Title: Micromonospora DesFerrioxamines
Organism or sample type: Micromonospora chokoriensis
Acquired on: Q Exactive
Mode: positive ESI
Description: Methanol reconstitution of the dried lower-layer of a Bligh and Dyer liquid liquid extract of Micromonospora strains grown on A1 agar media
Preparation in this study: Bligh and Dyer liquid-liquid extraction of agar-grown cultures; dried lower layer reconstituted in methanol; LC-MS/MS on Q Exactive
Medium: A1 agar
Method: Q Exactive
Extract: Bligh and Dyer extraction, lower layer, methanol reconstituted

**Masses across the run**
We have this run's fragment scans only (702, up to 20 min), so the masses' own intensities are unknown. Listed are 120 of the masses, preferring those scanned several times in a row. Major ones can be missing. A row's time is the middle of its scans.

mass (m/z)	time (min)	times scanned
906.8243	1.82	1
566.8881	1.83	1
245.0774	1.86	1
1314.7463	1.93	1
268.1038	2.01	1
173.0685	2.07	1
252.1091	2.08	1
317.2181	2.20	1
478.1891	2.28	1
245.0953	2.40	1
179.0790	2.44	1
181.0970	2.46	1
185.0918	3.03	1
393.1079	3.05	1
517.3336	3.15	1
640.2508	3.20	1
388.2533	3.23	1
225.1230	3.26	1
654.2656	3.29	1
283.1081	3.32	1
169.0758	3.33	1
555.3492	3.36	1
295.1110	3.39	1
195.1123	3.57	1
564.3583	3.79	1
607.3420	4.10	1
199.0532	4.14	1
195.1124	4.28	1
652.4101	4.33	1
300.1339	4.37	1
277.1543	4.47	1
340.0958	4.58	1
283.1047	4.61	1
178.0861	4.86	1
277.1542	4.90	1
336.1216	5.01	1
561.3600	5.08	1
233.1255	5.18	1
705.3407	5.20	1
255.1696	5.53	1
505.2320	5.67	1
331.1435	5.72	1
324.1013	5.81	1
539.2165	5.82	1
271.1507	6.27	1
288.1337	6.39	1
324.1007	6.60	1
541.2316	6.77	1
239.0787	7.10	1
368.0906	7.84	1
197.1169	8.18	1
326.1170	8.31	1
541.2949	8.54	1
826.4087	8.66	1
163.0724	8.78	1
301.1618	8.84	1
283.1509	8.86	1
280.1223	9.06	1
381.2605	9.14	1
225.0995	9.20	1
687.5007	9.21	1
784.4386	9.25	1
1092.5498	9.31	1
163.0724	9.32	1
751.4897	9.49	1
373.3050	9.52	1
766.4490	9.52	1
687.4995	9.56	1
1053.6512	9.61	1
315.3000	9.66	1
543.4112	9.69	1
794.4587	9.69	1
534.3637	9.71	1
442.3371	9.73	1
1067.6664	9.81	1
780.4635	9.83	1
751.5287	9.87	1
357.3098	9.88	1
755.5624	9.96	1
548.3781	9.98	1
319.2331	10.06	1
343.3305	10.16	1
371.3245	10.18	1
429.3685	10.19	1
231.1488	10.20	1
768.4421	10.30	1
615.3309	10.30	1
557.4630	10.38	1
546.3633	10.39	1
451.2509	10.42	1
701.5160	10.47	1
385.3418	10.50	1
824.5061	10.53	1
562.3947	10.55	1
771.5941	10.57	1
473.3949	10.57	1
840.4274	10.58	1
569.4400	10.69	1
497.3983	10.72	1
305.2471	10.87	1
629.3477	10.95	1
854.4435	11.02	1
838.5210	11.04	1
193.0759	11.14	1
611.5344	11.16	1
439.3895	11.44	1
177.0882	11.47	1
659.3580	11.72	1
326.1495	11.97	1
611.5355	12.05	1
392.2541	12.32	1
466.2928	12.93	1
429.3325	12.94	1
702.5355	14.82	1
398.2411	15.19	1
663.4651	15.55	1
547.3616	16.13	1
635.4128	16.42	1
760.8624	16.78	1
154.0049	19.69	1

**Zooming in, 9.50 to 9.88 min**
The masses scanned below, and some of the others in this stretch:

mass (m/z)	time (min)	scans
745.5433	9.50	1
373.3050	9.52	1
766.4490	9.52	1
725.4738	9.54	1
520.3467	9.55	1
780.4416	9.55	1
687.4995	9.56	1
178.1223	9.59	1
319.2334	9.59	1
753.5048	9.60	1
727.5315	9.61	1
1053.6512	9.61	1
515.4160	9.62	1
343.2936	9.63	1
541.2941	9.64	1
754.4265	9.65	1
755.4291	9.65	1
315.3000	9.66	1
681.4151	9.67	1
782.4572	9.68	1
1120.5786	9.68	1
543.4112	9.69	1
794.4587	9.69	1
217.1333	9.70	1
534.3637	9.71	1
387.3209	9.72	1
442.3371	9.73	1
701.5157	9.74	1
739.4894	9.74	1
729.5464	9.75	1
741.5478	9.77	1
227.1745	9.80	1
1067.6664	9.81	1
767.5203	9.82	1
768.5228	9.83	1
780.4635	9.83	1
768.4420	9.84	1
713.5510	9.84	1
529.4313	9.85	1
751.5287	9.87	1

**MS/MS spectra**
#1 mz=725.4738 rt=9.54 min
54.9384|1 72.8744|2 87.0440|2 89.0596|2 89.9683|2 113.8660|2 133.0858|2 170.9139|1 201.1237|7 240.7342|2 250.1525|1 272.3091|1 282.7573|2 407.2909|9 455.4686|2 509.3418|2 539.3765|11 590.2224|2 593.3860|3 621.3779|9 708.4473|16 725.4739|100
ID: Mass differences fit NH3 to 708.4473. By mass alone: 133.0858 C6H13O3+, 89.0596 C4H9O2+, 87.0440 C4H7O2+. Candidate ion formulas, none certain: C37H70N2NaO8S+ 0.12. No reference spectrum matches.

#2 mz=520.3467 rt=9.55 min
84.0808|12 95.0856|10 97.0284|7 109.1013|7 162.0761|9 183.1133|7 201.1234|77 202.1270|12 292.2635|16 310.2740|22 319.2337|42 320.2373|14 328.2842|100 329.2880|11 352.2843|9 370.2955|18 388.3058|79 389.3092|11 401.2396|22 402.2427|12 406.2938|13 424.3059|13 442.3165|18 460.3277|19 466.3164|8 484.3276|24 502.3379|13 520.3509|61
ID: Tentative composition C26H50NO9+. Confidence 0.69.
Fragment ions:
m/z 520.3509 C26H50NO9+ (precursor)
m/z 502.3379 C26H48NO8+
m/z 484.3276 C26H46NO7+
m/z 466.3164 C26H44NO6+
m/z 460.3277 C24H46NO7+
m/z 442.3165 C24H44NO6+
m/z 424.3059 C24H42NO5+
m/z 406.2938 C24H40NO4+
m/z 401.2396 C20H35NO7+•
m/z 388.3058 C21H42NO5+
m/z 370.2955 C21H40NO4+
m/z 352.2843 C21H38NO3+
m/z 328.2842 C19H38NO3+
m/z 310.2740 C19H36NO2+
m/z 292.2635 C19H34NO+
m/z 162.0761 C6H12NO4+
m/z 109.1013 C8H13+
m/z 97.0284 C5H5O2+
m/z 95.0856 C7H11+
m/z 84.0808 C5H10N+

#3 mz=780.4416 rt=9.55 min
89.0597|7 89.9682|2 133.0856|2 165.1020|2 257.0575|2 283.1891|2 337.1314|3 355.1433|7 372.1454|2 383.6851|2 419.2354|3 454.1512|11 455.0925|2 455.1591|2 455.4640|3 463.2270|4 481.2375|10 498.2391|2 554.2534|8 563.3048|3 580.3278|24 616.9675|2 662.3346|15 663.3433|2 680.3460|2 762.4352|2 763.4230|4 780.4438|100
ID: By mass alone: 165.1020 C9H13N2O+, 133.0856 C6H13O3+, 89.0597 C4H9O2+. Often a marker: 89.0597 (polyethylene glycol unit); isomers are possible. No formula scored well. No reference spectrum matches.

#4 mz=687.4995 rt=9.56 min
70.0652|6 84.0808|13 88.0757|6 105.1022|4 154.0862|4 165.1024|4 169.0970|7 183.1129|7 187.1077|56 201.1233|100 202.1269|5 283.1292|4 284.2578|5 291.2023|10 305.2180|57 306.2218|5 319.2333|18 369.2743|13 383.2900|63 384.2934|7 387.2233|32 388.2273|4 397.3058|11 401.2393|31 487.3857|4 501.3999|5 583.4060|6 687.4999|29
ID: By mass alone: 169.0970 C8H13N2O2+, 88.0757 C4H10NO+, 84.0808 C5H10N+, 70.0652 C4H8N+. No formula scored well. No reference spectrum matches.

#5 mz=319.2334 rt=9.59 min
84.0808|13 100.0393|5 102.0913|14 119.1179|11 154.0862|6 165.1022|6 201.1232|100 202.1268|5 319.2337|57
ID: Ion C14H31N4O4+, likely [M+H]+ of C14H30N4O4; structure open. Confidence 0.91.
Chance of each structure for C14H30N4O4 [M+H]+:
NCCCCCN(O)C(=O)CCC(=O)NCCCCCNO (in silico), p=0.17
NCCCCCN(O)C(=O)CCC(=O)N(O)CCCCCN (in silico), p=0.04
none of these, p=0.79
Fragment ions:
m/z 319.2337 C14H31N4O4+ (precursor)
m/z 201.1232 C9H17N2O3+
m/z 165.1022 C9H13N2O+
m/z 154.0862 C8H12NO2+
m/z 119.1179 C5H15N2O+
m/z 102.0913 C5H12NO+
m/z 100.0393 C4H6NO2+
m/z 84.0808 C5H10N+

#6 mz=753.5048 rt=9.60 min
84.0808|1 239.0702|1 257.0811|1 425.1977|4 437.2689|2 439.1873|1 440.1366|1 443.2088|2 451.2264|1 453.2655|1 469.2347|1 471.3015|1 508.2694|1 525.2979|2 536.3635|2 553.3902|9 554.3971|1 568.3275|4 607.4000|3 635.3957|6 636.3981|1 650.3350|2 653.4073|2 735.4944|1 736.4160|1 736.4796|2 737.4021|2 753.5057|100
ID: Mass differences fit NH3 to 736.4796, H2O to 735.4944. By mass alone: 84.0808 C5H10N+. No formula scored well. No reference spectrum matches.

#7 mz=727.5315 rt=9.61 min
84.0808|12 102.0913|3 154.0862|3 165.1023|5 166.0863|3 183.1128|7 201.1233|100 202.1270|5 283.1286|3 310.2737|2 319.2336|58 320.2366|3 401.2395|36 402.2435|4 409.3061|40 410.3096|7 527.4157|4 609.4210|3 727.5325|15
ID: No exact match. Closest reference: a known compound, CCCCCCCCCCCCCC(=O)N(O)CCCCCNC(=O)CCC(=O)N(O)CCCCCNC(=O)CCC(=O)N(O)CCCCCN ([M+H]+ 729.5484), shifted by -2.0157 (-H2). So [M+H]+ of C37H70N6O8. Likely change: two fewer hydrogens (one more ring or double bond). Treat the relationship as a lead only.
Fragment ions:
m/z 727.5325 C37H71N6O8+ (precursor)
m/z 609.4210 C32H57N4O7+
m/z 409.3061 C23H41N2O4+
m/z 401.2395 C18H33N4O6+
m/z 310.2737 C19H36NO2+
m/z 283.1286 C13H19N2O5+
m/z 201.1233 C9H17N2O3+
m/z 183.1128 C9H15N2O2+
m/z 165.1023 C9H13N2O+

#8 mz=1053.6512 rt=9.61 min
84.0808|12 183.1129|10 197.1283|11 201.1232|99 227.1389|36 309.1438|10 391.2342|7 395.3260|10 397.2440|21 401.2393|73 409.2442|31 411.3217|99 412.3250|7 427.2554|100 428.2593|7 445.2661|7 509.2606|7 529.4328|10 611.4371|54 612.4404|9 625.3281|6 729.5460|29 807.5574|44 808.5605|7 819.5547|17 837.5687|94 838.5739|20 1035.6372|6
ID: Mass differences fit C12H20O10 to 729.5460. By mass alone: 84.0808 C5H10N+. No formula scored well. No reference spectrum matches.

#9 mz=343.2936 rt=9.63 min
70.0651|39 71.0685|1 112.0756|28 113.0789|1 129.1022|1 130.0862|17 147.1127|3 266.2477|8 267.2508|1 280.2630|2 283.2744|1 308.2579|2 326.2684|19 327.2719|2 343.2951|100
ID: Ion formula C19H39N2O3+; adduct and structure open. Confidence 0.96.
Fragment ions:
m/z 343.2951 C19H39N2O3+ (precursor)
m/z 326.2684 C19H36NO3+
m/z 280.2630 C18H34NO+
m/z 266.2477 C17H32NO+
m/z 147.1127 C6H15N2O2+
m/z 130.0862 C6H12NO2+
m/z 112.0756 C6H10NO+
m/z 70.0651 C4H8N+

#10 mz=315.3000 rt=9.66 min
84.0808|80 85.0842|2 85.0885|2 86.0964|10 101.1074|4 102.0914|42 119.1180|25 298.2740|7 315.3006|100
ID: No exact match. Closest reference: Lys-C13:0, CCCCCCCCCCCCC(=O)NC(CCCCN)C(=O)O ([M+H]+ 343.2955), shifted by -27.9949 (-CO). Likely C18H38N2O2, observed as [M+H]+. The formula is firmer than the structure.
Fragment ions:
m/z 315.3006 C18H39N2O2+ (precursor)
m/z 119.1180 C5H15N2O+
m/z 102.0914 C5H12NO+
m/z 101.1074 C5H13N2+
m/z 84.0808 C5H10N+

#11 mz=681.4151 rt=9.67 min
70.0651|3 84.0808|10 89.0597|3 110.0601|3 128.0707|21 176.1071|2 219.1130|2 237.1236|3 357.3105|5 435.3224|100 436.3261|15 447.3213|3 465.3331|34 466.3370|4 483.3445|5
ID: By mass alone: 128.0707 C6H10NO2+, 84.0808 C5H10N+. No formula scored well. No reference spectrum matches.

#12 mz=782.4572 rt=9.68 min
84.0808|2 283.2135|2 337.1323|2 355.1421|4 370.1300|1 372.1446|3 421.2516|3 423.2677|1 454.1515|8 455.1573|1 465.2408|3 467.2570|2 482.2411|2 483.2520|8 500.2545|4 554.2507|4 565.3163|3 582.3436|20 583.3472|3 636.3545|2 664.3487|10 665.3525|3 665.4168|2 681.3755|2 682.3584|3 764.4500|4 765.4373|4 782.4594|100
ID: By mass alone: 84.0808 C5H10N+. No formula scored well. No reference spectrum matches.

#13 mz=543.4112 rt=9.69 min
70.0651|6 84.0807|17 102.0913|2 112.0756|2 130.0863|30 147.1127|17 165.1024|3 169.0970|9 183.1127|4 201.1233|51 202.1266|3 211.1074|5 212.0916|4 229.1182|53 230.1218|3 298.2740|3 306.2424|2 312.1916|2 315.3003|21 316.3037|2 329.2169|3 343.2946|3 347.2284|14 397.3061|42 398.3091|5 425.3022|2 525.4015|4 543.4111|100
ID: Ion C28H55N4O6+, likely [M+H]+ of C28H54N4O6; structure open. Confidence 0.99.
Fragment ions:
m/z 543.4111 C28H55N4O6+ (precursor)
m/z 525.4015 C28H53N4O5+
m/z 425.3022 C23H41N2O5+
m/z 397.3061 C22H41N2O4+
m/z 347.2284 C15H31N4O5+
m/z 343.2946 C19H39N2O3+
m/z 315.3003 C18H39N2O2+
m/z 298.2740 C18H36NO2+
m/z 229.1182 C10H17N2O4+
m/z 212.0916 C10H14NO4+
m/z 211.1074 C10H15N2O3+
m/z 201.1233 C9H17N2O3+
m/z 183.1127 C9H15N2O2+
m/z 169.0970 C8H13N2O2+
m/z 165.1024 C9H13N2O+
m/z 147.1127 C6H15N2O2+
m/z 130.0863 C6H12NO2+
m/z 84.0807 C5H10N+
m/z 70.0651 C4H8N+

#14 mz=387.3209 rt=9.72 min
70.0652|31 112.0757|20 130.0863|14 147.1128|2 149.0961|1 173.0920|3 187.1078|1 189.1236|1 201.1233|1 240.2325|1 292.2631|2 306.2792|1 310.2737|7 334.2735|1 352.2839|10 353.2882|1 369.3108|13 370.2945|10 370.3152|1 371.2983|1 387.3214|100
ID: Ion C21H43N2O4+, likely [M+H]+ of C21H42N2O4; structure open. Confidence 0.84.
Fragment ions:
m/z 387.3214 C21H43N2O4+ (precursor)
m/z 370.2945 C21H40NO4+
m/z 369.3108 C21H41N2O3+
m/z 352.2839 C21H38NO3+
m/z 310.2737 C19H36NO2+
m/z 292.2631 C19H34NO+
m/z 189.1236 C8H17N2O3+
m/z 173.0920 C7H13N2O3+
m/z 147.1128 C6H15N2O2+
m/z 130.0863 C6H12NO2+
m/z 112.0757 C6H10NO+
m/z 70.0652 C4H8N+

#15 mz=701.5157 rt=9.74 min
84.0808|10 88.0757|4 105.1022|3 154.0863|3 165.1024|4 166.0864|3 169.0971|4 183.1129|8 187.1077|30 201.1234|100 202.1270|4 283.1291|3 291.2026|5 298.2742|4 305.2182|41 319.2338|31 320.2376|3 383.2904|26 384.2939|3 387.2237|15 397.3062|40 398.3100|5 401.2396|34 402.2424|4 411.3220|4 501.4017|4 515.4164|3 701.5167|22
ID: Ion C35H69N6O8+, likely [M+H]+ of C35H68N6O8; structure open. Confidence 0.95.
Chance of each structure for C35H68N6O8 [M+H]+:
CC(C)CCCCCCCCC(=O)N(O)CCCCCNC(=O)CCC(=O)N(O)CCCCCNC(=O)CCC(=O)N(O)CCCCCN (in silico), p=0.12
CCCCCCCCCCCC(=O)N(O)CCCCCNC(=O)CCC(=O)N(O)CCCCCNC(=O)CCC(=O)N(O)CCCCCN (in silico), p=0.07
none of these, p=0.81
Fragment ions:
m/z 701.5167 C35H69N6O8+ (precursor)
m/z 501.4017 C26H53N4O5+
m/z 401.2396 C18H33N4O6+
m/z 397.3062 C22H41N2O4+
m/z 387.2237 C17H31N4O6+
m/z 319.2338 C14H31N4O4+
m/z 305.2182 C13H29N4O4+
m/z 298.2742 C18H36NO2+
m/z 291.2026 C12H27N4O4+
m/z 201.1234 C9H17N2O3+
m/z 187.1077 C8H15N2O3+
m/z 183.1129 C9H15N2O2+
m/z 165.1024 C9H13N2O+
m/z 88.0757 C4H10NO+
m/z 84.0808 C5H10N+

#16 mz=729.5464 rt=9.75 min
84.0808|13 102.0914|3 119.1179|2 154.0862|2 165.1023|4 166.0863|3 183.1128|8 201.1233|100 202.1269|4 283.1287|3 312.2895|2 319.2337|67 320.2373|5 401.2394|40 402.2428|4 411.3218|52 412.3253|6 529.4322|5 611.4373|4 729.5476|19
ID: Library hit: CCCCCCCCCCCCCC(=O)N(O)CCCCCNC(=O)CCC(=O)N(O)CCCCCNC(=O)CCC(=O)N(O)CCCCCN; C37H72N6O8; [M+H]+. Chain isomers are possible.
Fragment ions:
m/z 729.5476 C37H73N6O8+ (precursor)
m/z 611.4373 C32H59N4O7+
m/z 411.3218 C23H43N2O4+
m/z 401.2394 C18H33N4O6+
m/z 312.2895 C19H38NO2+
m/z 283.1287 C13H19N2O5+
m/z 201.1233 C9H17N2O3+
m/z 183.1128 C9H15N2O2+
m/z 165.1023 C9H13N2O+

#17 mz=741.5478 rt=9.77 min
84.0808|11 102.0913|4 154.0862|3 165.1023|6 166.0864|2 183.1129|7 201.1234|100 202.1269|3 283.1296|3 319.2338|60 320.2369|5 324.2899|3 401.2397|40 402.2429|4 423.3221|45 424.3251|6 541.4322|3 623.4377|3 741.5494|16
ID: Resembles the [M+H]+ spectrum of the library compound (CCCCCCCCCCCCCC(=O)N(O)CCCCCNC(=O)CCC(=O)N(O)CCCCCNC(=O)CCC(=O)N(O)CCCCCN, m/z 729.5484); the precursor differs by +C. Ion C38H73N6O8+, neutral C38H72N6O8. The formula is firmer than the structure.
Fragment ions:
m/z 741.5494 C38H73N6O8+ (precursor)
m/z 623.4377 C33H59N4O7+
m/z 423.3221 C24H43N2O4+
m/z 401.2397 C18H33N4O6+
m/z 324.2899 C20H38NO2+
m/z 201.1234 C9H17N2O3+
m/z 183.1129 C9H15N2O2+
m/z 165.1023 C9H13N2O+

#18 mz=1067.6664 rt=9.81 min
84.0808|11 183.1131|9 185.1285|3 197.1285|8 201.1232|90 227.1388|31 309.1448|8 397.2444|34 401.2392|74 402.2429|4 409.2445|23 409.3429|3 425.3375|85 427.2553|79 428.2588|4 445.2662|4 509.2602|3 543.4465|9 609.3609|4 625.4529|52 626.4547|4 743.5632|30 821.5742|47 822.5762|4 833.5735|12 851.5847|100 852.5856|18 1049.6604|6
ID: Mass differences fit C12H20O10 to 743.5632. By mass alone: 84.0808 C5H10N+. No formula scored well. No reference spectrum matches.

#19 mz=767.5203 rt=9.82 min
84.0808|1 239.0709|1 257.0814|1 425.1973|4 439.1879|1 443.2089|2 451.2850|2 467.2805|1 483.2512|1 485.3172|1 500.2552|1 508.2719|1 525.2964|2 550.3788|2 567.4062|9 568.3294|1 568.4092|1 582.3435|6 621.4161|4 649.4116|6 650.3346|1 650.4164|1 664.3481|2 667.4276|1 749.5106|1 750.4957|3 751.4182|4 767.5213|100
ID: Mass differences fit NH3 to 750.4957, H2O to 749.5106. By mass alone: 84.0808 C5H10N+. No formula scored well. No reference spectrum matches.

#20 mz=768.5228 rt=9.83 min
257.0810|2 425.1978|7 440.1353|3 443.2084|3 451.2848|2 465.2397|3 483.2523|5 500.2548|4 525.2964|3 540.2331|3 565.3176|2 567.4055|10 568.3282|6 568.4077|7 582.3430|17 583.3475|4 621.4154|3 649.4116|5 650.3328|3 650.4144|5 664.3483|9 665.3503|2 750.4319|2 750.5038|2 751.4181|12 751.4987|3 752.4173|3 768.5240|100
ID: Mass differences fit NH3 to 751.4987. No formula scored well. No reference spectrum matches.

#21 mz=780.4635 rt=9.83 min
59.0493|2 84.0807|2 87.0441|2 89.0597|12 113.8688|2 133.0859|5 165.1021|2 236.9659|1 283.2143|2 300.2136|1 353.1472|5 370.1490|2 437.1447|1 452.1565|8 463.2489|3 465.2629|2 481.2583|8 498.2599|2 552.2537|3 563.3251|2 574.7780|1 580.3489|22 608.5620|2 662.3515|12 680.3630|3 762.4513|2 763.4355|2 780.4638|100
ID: By mass alone: 165.1021 C9H13N2O+, 133.0859 C6H13O3+, 89.0597 C4H9O2+, 87.0441 C4H7O2+, 84.0807 C5H10N+, 59.0493 C3H7O+. Often a marker: 133.0859 (polyethylene glycol unit), 89.0597 (polyethylene glycol unit); isomers are possible. No formula scored well. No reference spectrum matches.

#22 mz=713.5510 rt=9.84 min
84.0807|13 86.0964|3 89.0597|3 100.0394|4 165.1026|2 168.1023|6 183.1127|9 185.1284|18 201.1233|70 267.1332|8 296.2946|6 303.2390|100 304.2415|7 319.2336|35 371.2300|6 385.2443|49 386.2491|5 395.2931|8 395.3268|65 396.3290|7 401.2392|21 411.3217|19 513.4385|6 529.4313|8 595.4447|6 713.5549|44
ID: Ion C37H73N6O7+, likely [M+H]+ of C37H72N6O7; structure open. Confidence 0.86. Likely class: Fatty Acyls.
Fragment ions:
m/z 713.5549 C37H73N6O7+ (precursor)
m/z 529.4313 C28H57N4O5+
m/z 411.3217 C23H43N2O4+
m/z 401.2392 C18H33N4O6+
m/z 395.3268 C23H43N2O3+
m/z 385.2443 C18H33N4O5+
m/z 319.2336 C14H31N4O4+
m/z 303.2390 C14H31N4O3+
m/z 296.2946 C19H38NO+
m/z 267.1332 C13H19N2O4+
m/z 201.1233 C9H17N2O3+
m/z 185.1284 C9H17N2O2+
m/z 183.1127 C9H15N2O2+
m/z 168.1023 C9H14NO2+
m/z 84.0807 C5H10N+

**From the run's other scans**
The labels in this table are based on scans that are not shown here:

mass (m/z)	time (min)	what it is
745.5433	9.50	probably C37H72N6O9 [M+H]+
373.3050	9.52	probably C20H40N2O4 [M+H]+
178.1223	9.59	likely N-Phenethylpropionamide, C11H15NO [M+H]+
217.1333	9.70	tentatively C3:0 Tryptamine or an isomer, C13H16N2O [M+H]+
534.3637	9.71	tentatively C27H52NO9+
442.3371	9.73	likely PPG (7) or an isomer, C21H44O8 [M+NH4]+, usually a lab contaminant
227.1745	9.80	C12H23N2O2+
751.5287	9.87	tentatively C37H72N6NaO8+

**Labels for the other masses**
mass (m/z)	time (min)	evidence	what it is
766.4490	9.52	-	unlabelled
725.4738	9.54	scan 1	unlabelled
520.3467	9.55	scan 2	tentatively C26H50NO9+
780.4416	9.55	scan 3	unlabelled
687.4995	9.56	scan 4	unlabelled
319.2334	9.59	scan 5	probably C14H30N4O4 [M+H]+
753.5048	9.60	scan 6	unlabelled
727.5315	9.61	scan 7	probably C37H70N6O8 [M+H]+
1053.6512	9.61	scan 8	unlabelled
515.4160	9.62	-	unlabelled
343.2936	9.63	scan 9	C19H39N2O3+
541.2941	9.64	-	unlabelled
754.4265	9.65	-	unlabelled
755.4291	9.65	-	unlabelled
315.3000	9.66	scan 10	probably C18H38N2O2 [M+H]+
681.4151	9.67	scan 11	unlabelled
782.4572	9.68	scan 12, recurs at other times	unlabelled (perhaps background, or a peak's tail)
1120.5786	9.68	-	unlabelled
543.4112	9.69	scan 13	probably C28H54N4O6 [M+H]+
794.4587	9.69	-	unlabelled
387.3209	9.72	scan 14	probably C21H42N2O4 [M+H]+
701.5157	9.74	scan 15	probably C35H68N6O8 [M+H]+
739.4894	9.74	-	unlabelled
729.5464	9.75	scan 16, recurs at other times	putatively CCCCCCCCCCCCCC(=O)N(O)CCCCCNC(=O)CCC(=O)N(O)CCCCCNC(=O)CCC(=O)N(O)CCCCCN or an isomer, C37H72N6O8 [M+H]+ (perhaps background, or a peak's tail)
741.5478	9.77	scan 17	probably C38H72N6O8 [M+H]+
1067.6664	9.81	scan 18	unlabelled
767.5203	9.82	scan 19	unlabelled
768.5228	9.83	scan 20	unlabelled
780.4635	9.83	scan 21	unlabelled
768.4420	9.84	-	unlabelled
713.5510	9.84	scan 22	probably C37H72N6O7 [M+H]+
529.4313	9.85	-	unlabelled